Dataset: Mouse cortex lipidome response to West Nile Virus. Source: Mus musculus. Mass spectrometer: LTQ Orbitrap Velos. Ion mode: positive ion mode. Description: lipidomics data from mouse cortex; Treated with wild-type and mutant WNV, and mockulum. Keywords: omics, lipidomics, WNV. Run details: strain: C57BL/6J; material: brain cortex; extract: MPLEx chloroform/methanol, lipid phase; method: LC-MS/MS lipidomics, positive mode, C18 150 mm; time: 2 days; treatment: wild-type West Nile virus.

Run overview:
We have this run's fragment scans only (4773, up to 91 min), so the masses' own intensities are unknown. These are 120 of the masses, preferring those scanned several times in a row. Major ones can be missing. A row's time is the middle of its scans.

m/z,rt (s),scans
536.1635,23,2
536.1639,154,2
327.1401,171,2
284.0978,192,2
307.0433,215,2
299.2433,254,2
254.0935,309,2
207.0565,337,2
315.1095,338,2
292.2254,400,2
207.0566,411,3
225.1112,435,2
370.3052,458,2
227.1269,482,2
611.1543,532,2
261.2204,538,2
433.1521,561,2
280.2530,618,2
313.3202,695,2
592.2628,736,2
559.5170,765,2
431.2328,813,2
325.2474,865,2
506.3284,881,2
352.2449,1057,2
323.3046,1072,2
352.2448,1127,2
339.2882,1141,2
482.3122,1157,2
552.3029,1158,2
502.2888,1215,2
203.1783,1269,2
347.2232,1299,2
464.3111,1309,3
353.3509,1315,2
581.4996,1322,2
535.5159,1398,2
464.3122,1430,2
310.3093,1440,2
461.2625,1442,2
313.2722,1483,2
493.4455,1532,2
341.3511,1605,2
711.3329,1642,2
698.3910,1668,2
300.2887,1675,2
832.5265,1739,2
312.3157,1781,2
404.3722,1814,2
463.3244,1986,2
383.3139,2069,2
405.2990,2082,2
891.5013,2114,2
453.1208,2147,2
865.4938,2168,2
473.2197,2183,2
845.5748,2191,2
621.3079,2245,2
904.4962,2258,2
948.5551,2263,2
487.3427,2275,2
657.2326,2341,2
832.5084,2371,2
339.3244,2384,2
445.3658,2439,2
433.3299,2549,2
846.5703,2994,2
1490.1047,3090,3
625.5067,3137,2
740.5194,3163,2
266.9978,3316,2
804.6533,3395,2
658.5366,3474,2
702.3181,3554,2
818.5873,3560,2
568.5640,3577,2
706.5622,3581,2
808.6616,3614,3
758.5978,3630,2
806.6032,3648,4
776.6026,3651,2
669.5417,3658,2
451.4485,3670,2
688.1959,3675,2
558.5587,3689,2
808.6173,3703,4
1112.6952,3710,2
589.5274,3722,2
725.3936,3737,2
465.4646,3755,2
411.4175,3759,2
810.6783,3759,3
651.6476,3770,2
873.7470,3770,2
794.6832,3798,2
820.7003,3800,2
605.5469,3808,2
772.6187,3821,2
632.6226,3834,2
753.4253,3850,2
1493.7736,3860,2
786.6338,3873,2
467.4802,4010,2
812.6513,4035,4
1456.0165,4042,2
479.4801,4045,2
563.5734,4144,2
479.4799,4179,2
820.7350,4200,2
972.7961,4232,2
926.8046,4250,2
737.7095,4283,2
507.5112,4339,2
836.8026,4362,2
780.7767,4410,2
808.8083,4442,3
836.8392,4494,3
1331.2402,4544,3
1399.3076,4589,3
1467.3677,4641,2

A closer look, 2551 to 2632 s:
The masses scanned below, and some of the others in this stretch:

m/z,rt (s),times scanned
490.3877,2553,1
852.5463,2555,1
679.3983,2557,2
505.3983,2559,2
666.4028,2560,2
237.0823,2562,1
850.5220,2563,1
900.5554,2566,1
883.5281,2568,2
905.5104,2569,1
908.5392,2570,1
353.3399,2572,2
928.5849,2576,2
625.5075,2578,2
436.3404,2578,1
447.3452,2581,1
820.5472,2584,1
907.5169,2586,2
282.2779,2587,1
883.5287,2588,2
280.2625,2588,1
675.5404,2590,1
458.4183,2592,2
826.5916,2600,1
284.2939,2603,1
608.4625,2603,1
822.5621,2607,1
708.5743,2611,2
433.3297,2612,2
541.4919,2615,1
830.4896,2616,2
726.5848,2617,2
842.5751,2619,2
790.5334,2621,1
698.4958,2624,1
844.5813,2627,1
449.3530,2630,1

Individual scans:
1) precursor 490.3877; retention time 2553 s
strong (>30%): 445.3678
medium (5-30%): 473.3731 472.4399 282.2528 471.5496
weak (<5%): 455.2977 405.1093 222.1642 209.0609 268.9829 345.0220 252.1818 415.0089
Best ion formula, uncertain: C30H52NO4+.
Fragment ions:
445.3678 = C29H49O3+ (loss of CH3NO)
Chance of each structure for C30H48O4 [M+NH4]+:
Hederagenin, CC1(C)CCC2(C(=O)O)CCC3(C)C(=CCC4C5(C)CCC(O)C(C)(CO)C5CCC43C)C2C1 (0.10)
Maslinic acid, CC1(C)CCC2(C(=O)O)CCC3(C)C(=CCC4C5(C)CC(O)C(O)C(C)(C)C5CCC43C)C2C1 (0.05)
Corosolic acid, CC1CCC2(C(=O)O)CCC3(C)C(=CCC4C5(C)CC(O)C(O)C(C)(C)C5CCC43C)C2C1C (0.04)
something else (0.81)

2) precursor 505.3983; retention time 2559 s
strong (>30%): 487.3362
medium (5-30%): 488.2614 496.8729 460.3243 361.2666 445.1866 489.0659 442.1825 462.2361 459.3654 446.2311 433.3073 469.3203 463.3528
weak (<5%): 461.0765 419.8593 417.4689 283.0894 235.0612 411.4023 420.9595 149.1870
Best ion formula, uncertain: C30H53N2O4+. This scan alone may not settle the call.

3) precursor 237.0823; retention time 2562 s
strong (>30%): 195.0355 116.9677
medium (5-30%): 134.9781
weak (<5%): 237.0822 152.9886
Reads as inorganic or metal-containing ion.

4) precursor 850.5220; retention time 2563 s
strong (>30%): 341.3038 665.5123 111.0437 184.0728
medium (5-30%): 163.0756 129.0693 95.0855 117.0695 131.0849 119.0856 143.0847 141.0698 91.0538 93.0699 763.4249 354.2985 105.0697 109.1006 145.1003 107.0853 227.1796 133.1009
Low-mass fragments fit 145.1003 C11H13+, 143.0847 C11H11+, 141.0698 C11H9+, 133.1009 C10H13+, 131.0849 C10H11+, 129.0693 C10H9+, 119.0856 C9H11+, 117.0695 C9H9+, 111.0437 C6H7O2+, 109.1006 C8H13+, 107.0853 C8H11+, 105.0697 C8H9+, 95.0855 C7H11+, 93.0699 C7H9+, 91.0538 C7H7+.

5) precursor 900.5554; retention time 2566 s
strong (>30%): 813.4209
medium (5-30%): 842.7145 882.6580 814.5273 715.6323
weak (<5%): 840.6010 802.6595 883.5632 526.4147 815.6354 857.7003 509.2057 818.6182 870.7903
Best ion formula, uncertain: C47H83NO13P+. This ion alone may not settle the call. Much of the strong signal is not assigned to this ion.

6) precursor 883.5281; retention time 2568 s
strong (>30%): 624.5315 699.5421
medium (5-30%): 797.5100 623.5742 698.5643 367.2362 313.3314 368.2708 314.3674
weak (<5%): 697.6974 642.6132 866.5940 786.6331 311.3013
Probably PI 38:6, C47H79O13P, as [M+H]+. This scan alone may not settle the call.
Fragment ions:
623.5742 = C43H75O2+
699.5421 = C40H75O9+

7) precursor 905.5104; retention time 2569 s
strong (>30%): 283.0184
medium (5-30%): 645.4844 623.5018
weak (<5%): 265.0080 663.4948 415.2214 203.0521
Comes out with scan 6, and together they fit one molecule, C47H79O13P, as [M+H]+ there and [M+Na]+ here. [M+Na]+ of PI 38:6, C47H79O13P.
Fragment ions:
265.0080 = C6H11NaO8P+
283.0184 = C6H13NaO9P+

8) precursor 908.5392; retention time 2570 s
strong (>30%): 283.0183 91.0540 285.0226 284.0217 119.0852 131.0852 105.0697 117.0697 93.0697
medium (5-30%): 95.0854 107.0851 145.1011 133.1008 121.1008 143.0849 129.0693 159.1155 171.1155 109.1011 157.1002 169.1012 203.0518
Low-mass fragments fit 169.1012 C13H13+, 157.1002 C12H13+, 145.1011 C11H13+, 143.0849 C11H11+, 133.1008 C10H13+, 131.0852 C10H11+, 129.0693 C10H9+, 121.1008 C9H13+, 119.0852 C9H11+, 117.0697 C9H9+, 109.1011 C8H13+, 107.0851 C8H11+, 105.0697 C8H9+, 95.0854 C7H11+, 93.0697 C7H9+, 91.0540 C7H7+. Commonly read as 91.0540 (benzyl or tropylium), though other structures fit.

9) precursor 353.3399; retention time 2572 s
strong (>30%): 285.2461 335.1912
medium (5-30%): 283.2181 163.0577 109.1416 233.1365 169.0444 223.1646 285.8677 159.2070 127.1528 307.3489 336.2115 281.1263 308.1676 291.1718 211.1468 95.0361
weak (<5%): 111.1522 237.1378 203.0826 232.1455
Composition C23H45O2+; not identified further. This scan alone may not settle the call.

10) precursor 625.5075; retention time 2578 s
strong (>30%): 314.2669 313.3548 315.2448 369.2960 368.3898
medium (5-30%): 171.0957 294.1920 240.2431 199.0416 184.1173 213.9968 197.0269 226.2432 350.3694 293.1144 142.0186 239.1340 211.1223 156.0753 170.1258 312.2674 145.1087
Best ion formula, uncertain: C41H67O4+. The selected precursor is its M+2 isotope peak.

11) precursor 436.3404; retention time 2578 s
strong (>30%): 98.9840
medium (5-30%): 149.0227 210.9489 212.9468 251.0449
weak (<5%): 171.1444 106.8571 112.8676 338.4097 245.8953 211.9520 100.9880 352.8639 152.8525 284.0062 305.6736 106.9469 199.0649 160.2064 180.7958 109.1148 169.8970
Best ion formula, uncertain: C26H46NO4+. Much of the strong signal is not assigned to this ion.

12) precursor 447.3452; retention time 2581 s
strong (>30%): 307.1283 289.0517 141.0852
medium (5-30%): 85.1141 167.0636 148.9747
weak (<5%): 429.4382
Best ion formula, uncertain: C28H47O4+. This scan alone may not settle the call. Much of the strong signal is not assigned to this ion.

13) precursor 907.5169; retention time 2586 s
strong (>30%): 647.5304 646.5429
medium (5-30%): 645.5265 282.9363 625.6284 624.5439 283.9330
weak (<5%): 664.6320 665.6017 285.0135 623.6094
Probably PI 38:6, C47H79O13P, as [M+Na]+. The selected precursor is its M+2 isotope peak.

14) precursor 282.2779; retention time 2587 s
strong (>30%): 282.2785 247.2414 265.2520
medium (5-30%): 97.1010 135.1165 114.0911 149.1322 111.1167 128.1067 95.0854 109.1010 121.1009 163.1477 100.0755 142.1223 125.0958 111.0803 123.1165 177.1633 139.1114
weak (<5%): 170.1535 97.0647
A weak lead: FA 18:1 amide, C18H35NO, [M+H]+.
Fragment ions:
95.0854 = C7H11+
97.0647 = C6H9O+
97.1010 = C7H13+
100.0755 = C5H10NO+
109.1010 = C8H13+
111.0803 = C7H11O+
111.1167 = C8H15+
114.0911 = C6H12NO+
121.1009 = C9H13+
123.1165 = C9H15+
125.0958 = C8H13O+
128.1067 = C7H14NO+
135.1165 = C10H15+
139.1114 = C9H15O+
142.1223 = C8H16NO+
149.1322 = C11H17+
170.1535 = C10H20NO+
247.2414 = C18H31+ (loss of H2O + NH3)
265.2520 = C18H33O+ (loss of NH3)
282.2785 = precursor

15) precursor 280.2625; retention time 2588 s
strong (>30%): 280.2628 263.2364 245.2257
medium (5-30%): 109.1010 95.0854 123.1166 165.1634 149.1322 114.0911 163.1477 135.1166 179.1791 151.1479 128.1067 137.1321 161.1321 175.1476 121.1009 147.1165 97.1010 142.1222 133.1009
Probably FA 18:2 amide, C18H33NO, as [M+H]+.
Fragment ions:
95.0854 = C7H11+
97.1010 = C7H13+
109.1010 = C8H13+
114.0911 = C6H12NO+
121.1009 = C9H13+
123.1166 = C9H15+
128.1067 = C7H14NO+
133.1009 = C10H13+
135.1166 = C10H15+
137.1321 = C10H17+
142.1222 = C8H16NO+
147.1165 = C11H15+
149.1322 = C11H17+
151.1479 = C11H19+
163.1477 = C12H19+
165.1634 = C12H21+
179.1791 = C13H23+
245.2257 = C18H29+ (loss of H2O + NH3)
263.2364 = C18H31O+ (loss of NH3)
280.2628 = precursor

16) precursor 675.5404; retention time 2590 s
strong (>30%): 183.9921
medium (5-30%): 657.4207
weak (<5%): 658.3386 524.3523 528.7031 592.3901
Best ion formula, uncertain: C37H76N2O6P+.
Fragment ions:
183.9921 = C7H5O4P+•

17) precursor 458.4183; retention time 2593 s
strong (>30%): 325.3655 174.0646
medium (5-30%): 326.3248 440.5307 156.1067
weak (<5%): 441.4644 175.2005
Composition C27H56NO4+; not identified further. This scan alone may not settle the call.

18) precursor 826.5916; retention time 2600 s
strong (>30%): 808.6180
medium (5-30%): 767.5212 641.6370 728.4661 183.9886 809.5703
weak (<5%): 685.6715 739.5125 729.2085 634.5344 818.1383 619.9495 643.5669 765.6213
Best ion formula, uncertain: C46H85NO9P+. This scan alone may not settle the call. Much of the strong signal is not assigned to this ion.

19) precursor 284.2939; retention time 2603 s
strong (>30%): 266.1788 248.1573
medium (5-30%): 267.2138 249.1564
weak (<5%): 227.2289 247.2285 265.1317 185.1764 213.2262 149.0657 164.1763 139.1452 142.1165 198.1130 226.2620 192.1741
Best ion formula, uncertain: C18H38NO+.

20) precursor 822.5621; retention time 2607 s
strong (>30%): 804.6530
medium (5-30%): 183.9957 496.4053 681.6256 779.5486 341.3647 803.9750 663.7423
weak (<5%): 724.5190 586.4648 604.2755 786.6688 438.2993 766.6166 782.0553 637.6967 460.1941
Best ion formula, uncertain: C46H81NO9P+. This scan alone may not settle the call. Much of the strong signal is not assigned to this ion.

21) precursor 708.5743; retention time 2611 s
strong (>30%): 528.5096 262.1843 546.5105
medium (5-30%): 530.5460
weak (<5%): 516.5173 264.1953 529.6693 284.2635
Probably HexCer 36:2;O2, C42H79NO8, as [M+H-H2O]+. This scan alone may not settle the call.
Fragment ions:
546.5105 = C32H68NO5+

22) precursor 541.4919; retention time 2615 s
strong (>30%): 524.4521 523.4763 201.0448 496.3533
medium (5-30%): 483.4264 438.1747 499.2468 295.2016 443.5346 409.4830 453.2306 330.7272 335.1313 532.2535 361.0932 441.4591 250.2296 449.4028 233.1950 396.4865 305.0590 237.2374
Best ion formula, uncertain: C32H65N2O4+.

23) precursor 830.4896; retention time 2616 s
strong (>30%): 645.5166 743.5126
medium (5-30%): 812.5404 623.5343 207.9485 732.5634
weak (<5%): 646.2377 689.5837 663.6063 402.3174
Best ion formula, uncertain: C44H74NNaO10P+. This scan alone may not settle the call.

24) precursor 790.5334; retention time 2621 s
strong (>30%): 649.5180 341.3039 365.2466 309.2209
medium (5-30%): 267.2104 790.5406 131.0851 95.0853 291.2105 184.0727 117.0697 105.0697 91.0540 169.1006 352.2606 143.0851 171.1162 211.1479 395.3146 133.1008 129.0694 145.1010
Best ion formula, uncertain: C45H77NO8P+.
Fragment ions:
91.0540 = C7H7+
95.0853 = C7H11+
105.0697 = C8H9+
117.0697 = C9H9+
129.0694 = C10H9+
131.0851 = C10H11+
133.1008 = C10H13+
143.0851 = C11H11+
145.1010 = C11H13+
169.1006 = C13H13+
171.1162 = C13H15+
184.0727 = C5H15NO4P+
211.1479 = C16H19+
267.2104 = C20H27+
291.2105 = C22H27+
309.2209 = C22H29O+
341.3039 = C21H41O3+
352.2606 = C17H39NO4P+
365.2466 = C25H33O2+
395.3146 = C24H43O4+
649.5180 = C43H69O4+
790.5406 = precursor

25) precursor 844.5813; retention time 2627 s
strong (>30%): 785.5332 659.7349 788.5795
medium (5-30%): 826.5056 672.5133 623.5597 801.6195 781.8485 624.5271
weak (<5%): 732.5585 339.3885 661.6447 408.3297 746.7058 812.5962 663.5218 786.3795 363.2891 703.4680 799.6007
Best ion formula, uncertain: C49H83NO8P+.
Fragment ions:
623.5597 = C39H75O5+
672.5133 = C41H71NO4P+
785.5332 = C46H76NO7P+•

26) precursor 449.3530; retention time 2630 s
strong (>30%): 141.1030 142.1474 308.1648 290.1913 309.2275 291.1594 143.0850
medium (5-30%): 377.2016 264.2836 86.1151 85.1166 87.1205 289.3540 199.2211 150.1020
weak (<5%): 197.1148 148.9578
Low-mass fragments fit 150.1020 C8H12N3+, 143.0850 C11H11+.

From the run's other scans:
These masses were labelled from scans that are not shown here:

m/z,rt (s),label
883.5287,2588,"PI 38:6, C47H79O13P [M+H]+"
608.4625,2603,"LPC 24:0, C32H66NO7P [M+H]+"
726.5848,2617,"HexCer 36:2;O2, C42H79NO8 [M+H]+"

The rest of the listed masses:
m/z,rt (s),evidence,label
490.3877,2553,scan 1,tentatively C30H52NO4+
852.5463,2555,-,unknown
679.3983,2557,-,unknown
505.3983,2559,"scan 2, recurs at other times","tentatively C30H53N2O4+ (perhaps background, or a peak's tail)"
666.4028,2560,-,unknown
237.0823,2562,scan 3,probably an inorganic or metal-containing ion
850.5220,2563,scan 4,unknown
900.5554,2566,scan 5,tentatively C47H83NO13P+ (the spectrum may be mixed)
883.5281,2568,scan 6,"likely PI 38:6, C47H79O13P [M+H]+"
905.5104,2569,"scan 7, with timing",probably [M+Na]+ of the molecule that gives 883.5281 (likely PI 38:6)
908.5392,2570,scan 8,unknown
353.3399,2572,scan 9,probably C23H45O2+
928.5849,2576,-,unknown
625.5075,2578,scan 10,perhaps an isotope peak of C41H67O4+
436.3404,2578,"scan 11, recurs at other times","tentatively C26H46NO4+ (the spectrum may be mixed) (perhaps background, or a peak's tail)"
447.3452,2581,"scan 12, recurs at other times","tentatively C28H47O4+ (the spectrum may be mixed) (perhaps background, or a peak's tail)"
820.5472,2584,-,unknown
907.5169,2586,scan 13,perhaps an isotope peak of C47H79NaO13P+
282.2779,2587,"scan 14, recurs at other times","tentatively FA 18:1 amide, C18H35NO [M+H]+, usually a lab contaminant (perhaps background, or a peak's tail)"
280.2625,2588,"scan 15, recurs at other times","likely FA 18:2 amide, C18H33NO [M+H]+ (perhaps background, or a peak's tail)"
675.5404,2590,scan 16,tentatively C37H76N2O6P+
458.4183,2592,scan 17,probably C27H56NO4+
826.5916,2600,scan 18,tentatively C46H85NO9P+ (the spectrum may be mixed)
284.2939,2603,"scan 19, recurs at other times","tentatively C18H38NO+ (perhaps background, or a peak's tail)"
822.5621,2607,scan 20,tentatively C46H81NO9P+ (the spectrum may be mixed)
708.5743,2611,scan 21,"likely HexCer 36:2;O2, C42H79NO8 [M+H-H2O]+"
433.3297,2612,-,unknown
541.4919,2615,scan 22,tentatively C32H65N2O4+
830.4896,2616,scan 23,tentatively C44H74NNaO10P+
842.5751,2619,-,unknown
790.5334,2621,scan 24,tentatively C45H77NO8P+
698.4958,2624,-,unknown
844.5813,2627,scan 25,tentatively C49H83NO8P+
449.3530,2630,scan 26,unknown

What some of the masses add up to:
- At 2568 s, 2 masses probably come from one molecule, likely PI 38:6 (C47H79O13P): 883.5281 [M+H]+ and 905.5104 [M+Na]+.